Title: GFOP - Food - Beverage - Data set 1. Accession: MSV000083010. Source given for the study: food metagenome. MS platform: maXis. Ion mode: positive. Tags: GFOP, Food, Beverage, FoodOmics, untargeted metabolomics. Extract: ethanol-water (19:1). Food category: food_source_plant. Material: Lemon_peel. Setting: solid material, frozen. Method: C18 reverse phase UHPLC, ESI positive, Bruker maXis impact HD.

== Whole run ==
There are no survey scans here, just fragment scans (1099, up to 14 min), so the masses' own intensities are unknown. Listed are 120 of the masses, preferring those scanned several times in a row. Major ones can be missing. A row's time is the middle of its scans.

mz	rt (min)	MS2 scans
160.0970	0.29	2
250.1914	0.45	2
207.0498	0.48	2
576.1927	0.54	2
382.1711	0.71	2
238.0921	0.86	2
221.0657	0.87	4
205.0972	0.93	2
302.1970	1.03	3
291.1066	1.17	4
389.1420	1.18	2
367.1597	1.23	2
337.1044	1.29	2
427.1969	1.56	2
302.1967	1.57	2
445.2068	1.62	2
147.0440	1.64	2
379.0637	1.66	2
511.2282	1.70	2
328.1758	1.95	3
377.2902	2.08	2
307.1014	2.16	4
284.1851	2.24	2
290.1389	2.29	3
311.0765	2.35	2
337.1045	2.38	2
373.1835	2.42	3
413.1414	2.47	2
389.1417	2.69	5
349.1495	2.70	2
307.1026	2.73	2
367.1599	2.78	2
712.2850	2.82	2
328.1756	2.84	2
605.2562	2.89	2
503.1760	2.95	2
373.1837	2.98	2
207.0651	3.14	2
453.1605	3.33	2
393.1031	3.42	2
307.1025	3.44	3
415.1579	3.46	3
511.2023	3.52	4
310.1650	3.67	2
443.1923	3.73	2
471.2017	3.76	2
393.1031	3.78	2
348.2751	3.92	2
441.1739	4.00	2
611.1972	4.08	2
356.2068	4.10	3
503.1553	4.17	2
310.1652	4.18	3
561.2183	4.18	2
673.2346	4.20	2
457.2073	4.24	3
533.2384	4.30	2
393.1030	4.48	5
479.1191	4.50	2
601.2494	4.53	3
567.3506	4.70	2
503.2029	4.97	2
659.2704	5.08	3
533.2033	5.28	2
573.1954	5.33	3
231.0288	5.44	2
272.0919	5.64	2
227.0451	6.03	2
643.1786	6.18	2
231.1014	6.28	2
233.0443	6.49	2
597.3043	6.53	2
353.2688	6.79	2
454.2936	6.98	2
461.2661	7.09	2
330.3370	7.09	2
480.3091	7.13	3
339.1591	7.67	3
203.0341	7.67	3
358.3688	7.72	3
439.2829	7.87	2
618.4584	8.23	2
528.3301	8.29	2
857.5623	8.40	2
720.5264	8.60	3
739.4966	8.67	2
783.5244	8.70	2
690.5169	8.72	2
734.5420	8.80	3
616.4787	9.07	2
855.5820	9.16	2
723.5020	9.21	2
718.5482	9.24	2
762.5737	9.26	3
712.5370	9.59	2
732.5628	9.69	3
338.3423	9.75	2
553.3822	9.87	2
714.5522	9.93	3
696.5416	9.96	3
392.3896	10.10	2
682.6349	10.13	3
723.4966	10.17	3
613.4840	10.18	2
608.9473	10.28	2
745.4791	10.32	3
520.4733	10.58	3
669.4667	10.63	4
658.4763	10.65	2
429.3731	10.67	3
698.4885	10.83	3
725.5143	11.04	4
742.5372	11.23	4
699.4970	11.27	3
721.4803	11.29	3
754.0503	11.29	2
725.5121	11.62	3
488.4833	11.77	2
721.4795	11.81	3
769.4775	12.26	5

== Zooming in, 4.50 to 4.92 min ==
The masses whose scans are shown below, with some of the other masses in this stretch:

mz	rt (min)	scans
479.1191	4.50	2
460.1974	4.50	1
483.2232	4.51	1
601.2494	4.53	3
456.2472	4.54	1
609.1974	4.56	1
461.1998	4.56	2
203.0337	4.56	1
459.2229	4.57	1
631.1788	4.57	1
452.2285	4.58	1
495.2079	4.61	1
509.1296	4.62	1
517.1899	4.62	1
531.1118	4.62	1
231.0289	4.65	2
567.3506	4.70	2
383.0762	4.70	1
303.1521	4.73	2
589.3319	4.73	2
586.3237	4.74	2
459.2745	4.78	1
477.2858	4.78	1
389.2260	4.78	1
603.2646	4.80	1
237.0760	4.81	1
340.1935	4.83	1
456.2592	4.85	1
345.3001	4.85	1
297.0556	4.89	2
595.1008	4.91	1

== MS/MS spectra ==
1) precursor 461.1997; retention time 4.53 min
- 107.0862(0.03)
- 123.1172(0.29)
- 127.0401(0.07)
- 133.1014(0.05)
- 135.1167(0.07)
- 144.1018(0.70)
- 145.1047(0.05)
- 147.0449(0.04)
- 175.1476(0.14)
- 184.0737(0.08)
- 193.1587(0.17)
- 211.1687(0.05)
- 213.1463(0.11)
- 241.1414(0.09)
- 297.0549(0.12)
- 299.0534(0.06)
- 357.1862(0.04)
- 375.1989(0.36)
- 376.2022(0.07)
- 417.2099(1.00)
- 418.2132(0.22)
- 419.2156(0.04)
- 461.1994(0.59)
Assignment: Mass differences fit CO2 to 417.2099, C3H2O3 to 375.1989. Small ions: 144.1018 C7H14NO2+, 135.1167 C10H15+, 123.1172 C9H15+. No confident formula. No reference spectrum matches.

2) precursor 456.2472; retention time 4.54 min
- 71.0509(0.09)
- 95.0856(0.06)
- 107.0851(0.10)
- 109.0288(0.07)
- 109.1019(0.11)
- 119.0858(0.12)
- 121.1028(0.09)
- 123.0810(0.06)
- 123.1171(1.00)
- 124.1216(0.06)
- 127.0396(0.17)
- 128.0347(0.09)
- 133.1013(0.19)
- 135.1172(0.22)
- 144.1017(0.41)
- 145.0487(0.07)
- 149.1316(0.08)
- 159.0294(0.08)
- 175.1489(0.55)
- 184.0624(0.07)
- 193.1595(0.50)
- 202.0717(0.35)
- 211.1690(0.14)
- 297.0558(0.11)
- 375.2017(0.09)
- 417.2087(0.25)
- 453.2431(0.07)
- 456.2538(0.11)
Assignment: Small ions: 144.1017 C7H14NO2+, 135.1172 C10H15+, 133.1013 C10H13+, 128.0347 C5H6NO3+, 127.0396 C6H7O3+, 123.1171 C9H15+, 123.0810 C8H11O+, 119.0858 C9H11+, 109.1019 C8H13+, 109.0288 C6H5O2+, 107.0851 C8H11+, 95.0856 C7H11+. No confident formula. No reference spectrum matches.

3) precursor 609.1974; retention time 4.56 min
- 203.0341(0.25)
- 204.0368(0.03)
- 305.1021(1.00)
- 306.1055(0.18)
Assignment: The ion at 305.1021 would be the monomer if this is a proton-bound dimer. No confident formula. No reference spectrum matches.

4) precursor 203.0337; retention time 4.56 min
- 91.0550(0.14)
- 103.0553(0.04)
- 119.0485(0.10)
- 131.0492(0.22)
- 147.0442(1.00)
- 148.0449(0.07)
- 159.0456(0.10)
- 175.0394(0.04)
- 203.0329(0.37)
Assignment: The ion is C11H7O4+. (p = 1.00). Class: Coumarins and derivatives.
Annotated peaks:
203.0329 precursor
175.0394 C10H7O3+ (loss of CO)
147.0442 C9H7O2+ (loss of C2O2)
131.0492 C9H7O+ (loss of C2O3)
119.0485 C8H7O+ (loss of C3O3)

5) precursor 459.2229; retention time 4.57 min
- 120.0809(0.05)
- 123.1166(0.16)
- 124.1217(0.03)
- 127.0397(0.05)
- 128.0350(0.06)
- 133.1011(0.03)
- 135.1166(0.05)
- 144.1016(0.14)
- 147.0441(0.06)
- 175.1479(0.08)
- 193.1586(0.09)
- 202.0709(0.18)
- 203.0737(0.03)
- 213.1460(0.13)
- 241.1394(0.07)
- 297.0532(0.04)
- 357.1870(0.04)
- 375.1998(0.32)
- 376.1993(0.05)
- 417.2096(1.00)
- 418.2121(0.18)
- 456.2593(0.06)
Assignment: The ion is C22H35O10+. This scan alone may not settle the call.

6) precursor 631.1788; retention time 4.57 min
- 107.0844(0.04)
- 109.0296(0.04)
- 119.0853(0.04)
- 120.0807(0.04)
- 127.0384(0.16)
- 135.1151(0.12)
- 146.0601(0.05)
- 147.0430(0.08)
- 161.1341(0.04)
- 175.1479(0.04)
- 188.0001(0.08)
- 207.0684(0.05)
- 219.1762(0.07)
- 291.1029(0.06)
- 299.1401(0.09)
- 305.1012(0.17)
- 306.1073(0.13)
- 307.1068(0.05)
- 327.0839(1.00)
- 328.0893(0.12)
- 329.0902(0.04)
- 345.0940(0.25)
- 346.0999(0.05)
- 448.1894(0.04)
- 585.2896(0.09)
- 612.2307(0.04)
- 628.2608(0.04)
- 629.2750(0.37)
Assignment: Ion formula probably C32H32NaO12+. (p = 0.57).
Annotated peaks:
345.0940 C16H18NaO7+
327.0839 C16H16NaO6+
306.1073 C14H19NaO6+•
305.1012 C16H17O6+
299.1401 C20H20NaO+
291.1029 C19H15O3+
127.0384 C6H7O3+
119.0853 C9H11+

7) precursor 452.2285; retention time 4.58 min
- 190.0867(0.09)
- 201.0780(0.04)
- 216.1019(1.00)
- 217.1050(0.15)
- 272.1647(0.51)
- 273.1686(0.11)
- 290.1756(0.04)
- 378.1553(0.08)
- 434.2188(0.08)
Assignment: C23H34NO8+; most likely C23H33NO8 as [M+H]+. No structure assigned. (p = 0.91).
Annotated peaks:
434.2188 C23H32NO7+ (loss of H2O)
378.1553 C19H24NO7+ (loss of C4H10O)
290.1756 C17H24NO3+ (loss of C6H10O5)
272.1647 C17H22NO2+ (loss of C6H12O6)
216.1019 C13H14NO2+
190.0867 C11H12NO2+

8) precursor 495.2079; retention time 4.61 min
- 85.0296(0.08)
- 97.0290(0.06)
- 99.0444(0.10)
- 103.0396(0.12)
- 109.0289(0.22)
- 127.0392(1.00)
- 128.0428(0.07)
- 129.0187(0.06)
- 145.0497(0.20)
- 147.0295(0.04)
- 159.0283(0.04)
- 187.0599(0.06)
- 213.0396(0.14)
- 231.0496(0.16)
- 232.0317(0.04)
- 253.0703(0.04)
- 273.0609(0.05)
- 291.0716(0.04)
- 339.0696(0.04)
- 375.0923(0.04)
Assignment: C21H35O13+; most likely C21H34O13 as [M+H]+. No structure assigned. (p = 0.98).
Annotated peaks:
291.0716 C11H15O9+
273.0609 C11H13O8+
231.0496 C9H11O7+
213.0396 C9H9O6+
187.0599 C8H11O5+
147.0295 C5H7O5+
145.0497 C6H9O4+
129.0187 C5H5O4+
127.0392 C6H7O3+
109.0289 C6H5O2+
103.0396 C4H7O3+
99.0444 C5H7O2+
97.0290 C5H5O2+

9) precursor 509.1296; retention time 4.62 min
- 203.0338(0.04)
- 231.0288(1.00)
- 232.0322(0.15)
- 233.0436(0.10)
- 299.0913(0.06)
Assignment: C23H25O13+; most likely C23H24O13 as [M+H]+. No structure assigned. (p = 0.80). Class: Coumarins and derivatives.
Annotated peaks:
299.0913 C17H15O5+
231.0288 C12H7O5+

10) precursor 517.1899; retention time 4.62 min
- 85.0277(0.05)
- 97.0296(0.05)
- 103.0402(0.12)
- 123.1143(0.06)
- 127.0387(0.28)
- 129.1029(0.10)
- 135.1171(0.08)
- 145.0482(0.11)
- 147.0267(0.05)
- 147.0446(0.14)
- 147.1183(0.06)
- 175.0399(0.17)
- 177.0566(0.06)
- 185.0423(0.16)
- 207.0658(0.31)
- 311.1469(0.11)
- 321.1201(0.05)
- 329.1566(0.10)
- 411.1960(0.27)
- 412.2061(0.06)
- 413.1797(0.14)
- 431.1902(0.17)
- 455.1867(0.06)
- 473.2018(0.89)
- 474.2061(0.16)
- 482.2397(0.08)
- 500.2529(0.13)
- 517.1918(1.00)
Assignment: Appears at about the same time as scan 8, and the two masses fit one molecule, C21H34O13, as [M+H]+ there and [M+Na]+ here. Going by this scan only: Mass differences fit C3H2O3 to 431.1902. Small ions: 135.1171 C10H15+, 129.1029 C6H13N2O+. No confident formula. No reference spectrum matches.

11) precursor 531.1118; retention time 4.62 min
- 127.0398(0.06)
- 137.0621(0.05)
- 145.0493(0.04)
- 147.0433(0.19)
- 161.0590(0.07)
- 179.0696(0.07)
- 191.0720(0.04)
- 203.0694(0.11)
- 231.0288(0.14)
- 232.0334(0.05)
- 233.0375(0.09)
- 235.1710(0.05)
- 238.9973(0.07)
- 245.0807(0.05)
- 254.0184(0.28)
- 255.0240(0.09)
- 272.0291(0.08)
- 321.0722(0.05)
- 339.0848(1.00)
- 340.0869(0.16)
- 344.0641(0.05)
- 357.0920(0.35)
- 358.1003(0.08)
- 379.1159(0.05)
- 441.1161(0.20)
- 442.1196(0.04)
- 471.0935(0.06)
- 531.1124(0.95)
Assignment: Elutes with scan 9, and together they fit one molecule, C23H24O13, as [M+H]+ there and [M+Na]+ here. The ion is then C23H24NaO13+.
Annotated peaks:
531.1124 precursor
471.0935 C23H19O11+
441.1161 C21H22NaO9+ (loss of C2H2O4)
379.1159 C20H20NaO6+ (loss of C3H4O7)
339.0848 C17H16NaO6+ (loss of C6H8O7)
254.0184 C12H7NaO5+•
245.0807 C14H13O4+
231.0288 C12H7O5+
179.0696 C10H11O3+
161.0590 C10H9O2+
147.0433 C9H7O2+
145.0493 C6H9O4+
127.0398 C6H7O3+

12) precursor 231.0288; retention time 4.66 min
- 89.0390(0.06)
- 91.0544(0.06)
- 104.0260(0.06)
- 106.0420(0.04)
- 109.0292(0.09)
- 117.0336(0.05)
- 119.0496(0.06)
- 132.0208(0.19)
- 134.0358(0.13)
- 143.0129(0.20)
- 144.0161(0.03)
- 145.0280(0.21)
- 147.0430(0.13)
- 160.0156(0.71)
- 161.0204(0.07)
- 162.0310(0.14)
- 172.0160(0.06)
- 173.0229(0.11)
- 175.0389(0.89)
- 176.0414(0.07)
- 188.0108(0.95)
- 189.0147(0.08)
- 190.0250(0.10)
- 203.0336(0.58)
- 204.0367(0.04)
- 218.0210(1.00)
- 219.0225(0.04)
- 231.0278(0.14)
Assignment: The ion is C12H7O5+. (p = 0.95).
Annotated peaks:
231.0278 precursor
218.0210 C11H6O5+•
203.0336 C11H7O4+ (loss of CO)
175.0389 C10H7O3+ (loss of C2O2)
162.0310 C9H6O3+•
145.0280 C9H5O2+ (loss of C3H2O3)
117.0336 C8H5O+ (loss of C4H2O4)

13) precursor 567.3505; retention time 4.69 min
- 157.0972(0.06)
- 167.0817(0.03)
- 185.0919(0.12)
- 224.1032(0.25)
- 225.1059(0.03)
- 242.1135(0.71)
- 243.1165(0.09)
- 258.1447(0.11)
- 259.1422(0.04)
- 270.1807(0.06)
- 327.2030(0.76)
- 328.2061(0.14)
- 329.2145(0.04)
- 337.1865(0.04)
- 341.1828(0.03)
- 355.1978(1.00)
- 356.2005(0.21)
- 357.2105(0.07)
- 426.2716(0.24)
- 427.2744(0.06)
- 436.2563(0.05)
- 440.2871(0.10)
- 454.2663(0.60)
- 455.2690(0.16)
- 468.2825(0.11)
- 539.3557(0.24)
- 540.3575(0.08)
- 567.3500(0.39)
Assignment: C27H47N6O7+; most likely C27H46N6O7 as [M+H]+. No structure assigned. (p = 1.00). Class: Carboxylic acids and derivatives.
Annotated peaks:
567.3500 precursor
539.3557 C26H47N6O6+ (loss of CO)
468.2825 C22H38N5O6+ (loss of C5H9NO)
454.2663 C21H36N5O6+ (loss of C6H11NO)
440.2871 C21H38N5O5+ (loss of C6H9NO2)
436.2563 C21H34N5O5+ (loss of C6H13NO2)
426.2716 C20H36N5O5+ (loss of C7H11NO2)
357.2105 C11H29N6O7+
355.1978 C16H27N4O5+
327.2030 C15H27N4O4+
270.1807 C13H24N3O3+
258.1447 C11H20N3O4+
242.1135 C10H16N3O4+
224.1032 C10H14N3O3+
185.0919 C8H13N2O3+
157.0972 C7H13N2O2+
Chance of each structure for C27H46N6O7 [M+H]+:
0.09 Cyclo(glycylleucylvalylleucylprolylseryl), CC(C)CC1N=C(O)C(C(C)C)N=C(O)C(CC(C)C)N=C(O)CN=C(O)C(CO)N=C(O)C2CCCN2C1=O
0.06 CCC(C)C1NC(=O)CNC(=O)C(CO)NC(=O)C2CCCN2C(=O)C(C(C)CC)NC(=O)C(C(C)C)NC1=O (in silico)
0.85 something else

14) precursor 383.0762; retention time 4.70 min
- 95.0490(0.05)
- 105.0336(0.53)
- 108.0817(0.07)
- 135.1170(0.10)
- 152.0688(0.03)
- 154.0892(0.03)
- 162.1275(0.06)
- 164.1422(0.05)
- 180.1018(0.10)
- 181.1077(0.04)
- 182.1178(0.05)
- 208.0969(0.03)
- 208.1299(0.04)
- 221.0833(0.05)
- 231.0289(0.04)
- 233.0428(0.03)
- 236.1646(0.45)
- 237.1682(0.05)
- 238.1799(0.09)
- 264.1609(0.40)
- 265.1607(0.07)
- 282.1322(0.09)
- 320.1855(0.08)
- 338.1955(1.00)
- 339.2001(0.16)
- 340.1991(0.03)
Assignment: Small ions: 162.1275 C11H16N+, 135.1170 C10H15+, 95.0490 C6H7O+. No confident formula. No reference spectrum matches.

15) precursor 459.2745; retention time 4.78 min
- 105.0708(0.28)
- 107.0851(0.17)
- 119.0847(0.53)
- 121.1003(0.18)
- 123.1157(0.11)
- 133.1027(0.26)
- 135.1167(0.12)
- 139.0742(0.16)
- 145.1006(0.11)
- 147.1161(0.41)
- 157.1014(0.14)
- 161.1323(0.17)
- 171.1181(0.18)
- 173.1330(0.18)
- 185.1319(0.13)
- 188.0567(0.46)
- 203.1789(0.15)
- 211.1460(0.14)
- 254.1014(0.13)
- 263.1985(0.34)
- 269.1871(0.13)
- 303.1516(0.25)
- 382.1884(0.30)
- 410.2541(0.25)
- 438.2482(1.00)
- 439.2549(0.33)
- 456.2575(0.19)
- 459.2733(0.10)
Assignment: Ion formula probably C27H39O6+.

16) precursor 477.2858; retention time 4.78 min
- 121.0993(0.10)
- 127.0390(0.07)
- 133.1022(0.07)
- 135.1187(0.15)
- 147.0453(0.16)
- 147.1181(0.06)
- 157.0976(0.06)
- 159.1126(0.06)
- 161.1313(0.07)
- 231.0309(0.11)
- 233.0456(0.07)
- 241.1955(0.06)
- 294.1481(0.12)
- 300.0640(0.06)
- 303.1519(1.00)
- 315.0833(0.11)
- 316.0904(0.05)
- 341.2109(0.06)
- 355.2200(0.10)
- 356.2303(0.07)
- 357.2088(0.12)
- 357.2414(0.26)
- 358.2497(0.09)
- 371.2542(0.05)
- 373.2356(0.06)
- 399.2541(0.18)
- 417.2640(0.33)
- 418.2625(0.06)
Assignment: Ion formula probably C27H41O7+. This ion alone may not settle the call.

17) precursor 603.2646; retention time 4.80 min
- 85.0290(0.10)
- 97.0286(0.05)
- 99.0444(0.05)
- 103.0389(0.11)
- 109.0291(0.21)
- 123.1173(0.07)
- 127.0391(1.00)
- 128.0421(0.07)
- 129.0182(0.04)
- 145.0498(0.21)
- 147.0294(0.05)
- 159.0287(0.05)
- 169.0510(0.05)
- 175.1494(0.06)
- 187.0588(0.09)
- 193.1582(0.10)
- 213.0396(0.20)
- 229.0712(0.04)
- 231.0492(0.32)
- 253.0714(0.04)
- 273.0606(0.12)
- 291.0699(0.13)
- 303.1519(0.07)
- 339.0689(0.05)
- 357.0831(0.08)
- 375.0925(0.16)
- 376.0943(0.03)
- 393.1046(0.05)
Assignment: C28H43O14+; most likely C28H42O14 as [M+H]+. No structure assigned. (p = 0.87).
Annotated peaks:
393.1046 C15H21O12+
375.0925 C15H19O11+
357.0831 C15H17O10+
273.0606 C11H13O8+
231.0492 C9H11O7+
213.0396 C9H9O6+
193.1582 C13H21O+
159.0287 C6H7O5+
147.0294 C5H7O5+
145.0498 C6H9O4+
127.0391 C6H7O3+
123.1173 C9H15+
109.0291 C6H5O2+
103.0389 C4H7O3+
99.0444 C5H7O2+
97.0286 C5H5O2+
85.0290 C4H5O2+

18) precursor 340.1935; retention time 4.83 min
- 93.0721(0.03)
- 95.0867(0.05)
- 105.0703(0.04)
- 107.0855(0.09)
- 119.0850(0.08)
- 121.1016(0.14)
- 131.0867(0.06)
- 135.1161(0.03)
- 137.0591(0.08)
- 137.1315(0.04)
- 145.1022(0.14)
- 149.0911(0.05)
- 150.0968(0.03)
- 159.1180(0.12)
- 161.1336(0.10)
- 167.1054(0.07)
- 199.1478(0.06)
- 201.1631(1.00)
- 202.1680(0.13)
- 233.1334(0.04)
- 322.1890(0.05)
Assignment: Small ions: 121.1016 C9H13+, 119.0850 C9H11+, 107.0855 C8H11+. No confident formula. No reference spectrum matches.

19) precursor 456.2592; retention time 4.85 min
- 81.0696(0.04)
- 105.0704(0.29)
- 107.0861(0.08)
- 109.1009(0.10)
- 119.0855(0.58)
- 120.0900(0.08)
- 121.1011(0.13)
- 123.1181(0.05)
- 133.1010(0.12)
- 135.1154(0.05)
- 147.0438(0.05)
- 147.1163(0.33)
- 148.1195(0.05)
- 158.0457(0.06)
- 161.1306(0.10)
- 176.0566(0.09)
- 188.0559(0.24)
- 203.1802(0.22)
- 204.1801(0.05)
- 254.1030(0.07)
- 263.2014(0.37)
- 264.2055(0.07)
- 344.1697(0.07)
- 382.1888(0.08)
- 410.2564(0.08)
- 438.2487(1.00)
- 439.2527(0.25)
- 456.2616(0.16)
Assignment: Ion formula probably C23H38NO8+. (p = 0.57).
Annotated peaks:
456.2616 precursor
438.2487 C23H36NO7+ (loss of H2O)
344.1697 C16H26NO7+ (loss of C7H12O)
263.2014 C17H27O2+ (loss of C6H11NO6)
254.1030 C12H16NO5+
203.1802 C15H23+
188.0559 C7H10NO5+
158.0457 C6H8NO4+
147.1163 C11H15+
147.0438 C9H7O2+
133.1010 C10H13+
121.1011 C9H13+
119.0855 C9H11+
109.1009 C8H13+
107.0861 C8H11+
105.0704 C8H9+
81.0696 C6H9+

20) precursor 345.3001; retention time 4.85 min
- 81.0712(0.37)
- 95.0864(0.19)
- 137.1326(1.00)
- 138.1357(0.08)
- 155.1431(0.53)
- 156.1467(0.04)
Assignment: The ion is C20H41O4+. (p = 1.00).
Annotated peaks:
155.1431 C10H19O+ (loss of C10H22O3)
137.1326 C10H17+
95.0864 C7H11+

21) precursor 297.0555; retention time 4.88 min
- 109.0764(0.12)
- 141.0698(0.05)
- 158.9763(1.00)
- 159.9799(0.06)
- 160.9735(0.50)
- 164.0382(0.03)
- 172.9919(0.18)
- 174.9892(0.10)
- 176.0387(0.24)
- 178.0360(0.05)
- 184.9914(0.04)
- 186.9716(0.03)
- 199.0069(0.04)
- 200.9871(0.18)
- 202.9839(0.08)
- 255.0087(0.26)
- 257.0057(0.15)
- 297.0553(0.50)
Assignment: Level 2: imazalil | C14H14Cl2N2O | [M+H]+ | C=CCOC(Cn1ccnc1)c1ccc(Cl)cc1Cl. Compound class: Benzene and substituted derivatives.
Annotated peaks:
297.0553 precursor
255.0087 C11H9Cl2N2O+ (loss of C3H6)
200.9871 C9H7Cl2O+ (loss of C5H8N2)
199.0069 C10H9Cl2+ (loss of C4H6N2O)
186.9716 C8H5Cl2O+ (loss of C6H10N2)
184.9914 C9H7Cl2+ (loss of C5H8N2O)
176.0387 C11H9Cl+•
172.9919 C8H7Cl2+ (loss of C6H8N2O)
158.9763 C7H5Cl2+ (loss of C7H10N2O)
141.0698 C11H9+ (loss of C3H6Cl2N2O)
109.0764 C6H9N2+ (loss of C8H6Cl2O)

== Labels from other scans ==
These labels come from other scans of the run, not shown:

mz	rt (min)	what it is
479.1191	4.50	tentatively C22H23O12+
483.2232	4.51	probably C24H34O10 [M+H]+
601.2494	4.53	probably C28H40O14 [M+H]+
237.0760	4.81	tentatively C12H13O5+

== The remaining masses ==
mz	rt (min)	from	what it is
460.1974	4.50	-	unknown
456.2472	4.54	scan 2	unknown
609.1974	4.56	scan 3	unknown
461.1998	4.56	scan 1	unknown
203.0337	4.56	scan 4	C11H7O4+
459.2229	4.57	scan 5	probably C22H35O10+
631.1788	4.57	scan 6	tentatively C32H32NaO12+
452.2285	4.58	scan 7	probably C23H33NO8 [M+H]+
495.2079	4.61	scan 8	probably C21H34O13 [M+H]+
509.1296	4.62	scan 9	probably C23H24O13 [M+H]+
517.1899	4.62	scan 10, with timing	probably [M+Na]+ of the molecule that gives 495.2079 (C21H34O13)
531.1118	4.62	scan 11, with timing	probably [M+Na]+ of the molecule that gives 509.1296 (C23H24O13)
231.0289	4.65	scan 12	C12H7O5+
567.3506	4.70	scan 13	probably C27H46N6O7 [M+H]+
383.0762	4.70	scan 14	unknown
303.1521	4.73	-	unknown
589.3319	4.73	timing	probably [M+Na]+ of the molecule that gives 567.3506 (C27H46N6O7)
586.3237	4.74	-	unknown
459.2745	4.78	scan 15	tentatively C27H39O6+
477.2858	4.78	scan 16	tentatively C27H41O7+
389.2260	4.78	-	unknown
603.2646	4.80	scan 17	probably C28H42O14 [M+H]+
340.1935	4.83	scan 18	unknown
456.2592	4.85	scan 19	tentatively C23H38NO8+
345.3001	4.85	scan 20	C20H41O4+
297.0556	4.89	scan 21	putatively imazalil, C14H14Cl2N2O [M+H]+
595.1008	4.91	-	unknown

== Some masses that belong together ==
- At 4.61 min, 2 masses probably come from one molecule, C21H34O13: 495.2079 [M+H]+ and 517.1899 [M+Na]+.
- At 4.62 min, 2 masses probably come from one molecule, C23H24O13: 509.1296 [M+H]+ and 531.1118 [M+Na]+.
- At 4.70 min, 2 masses probably come from one molecule, C27H46N6O7: 567.3506 [M+H]+ and 589.3319 [M+Na]+.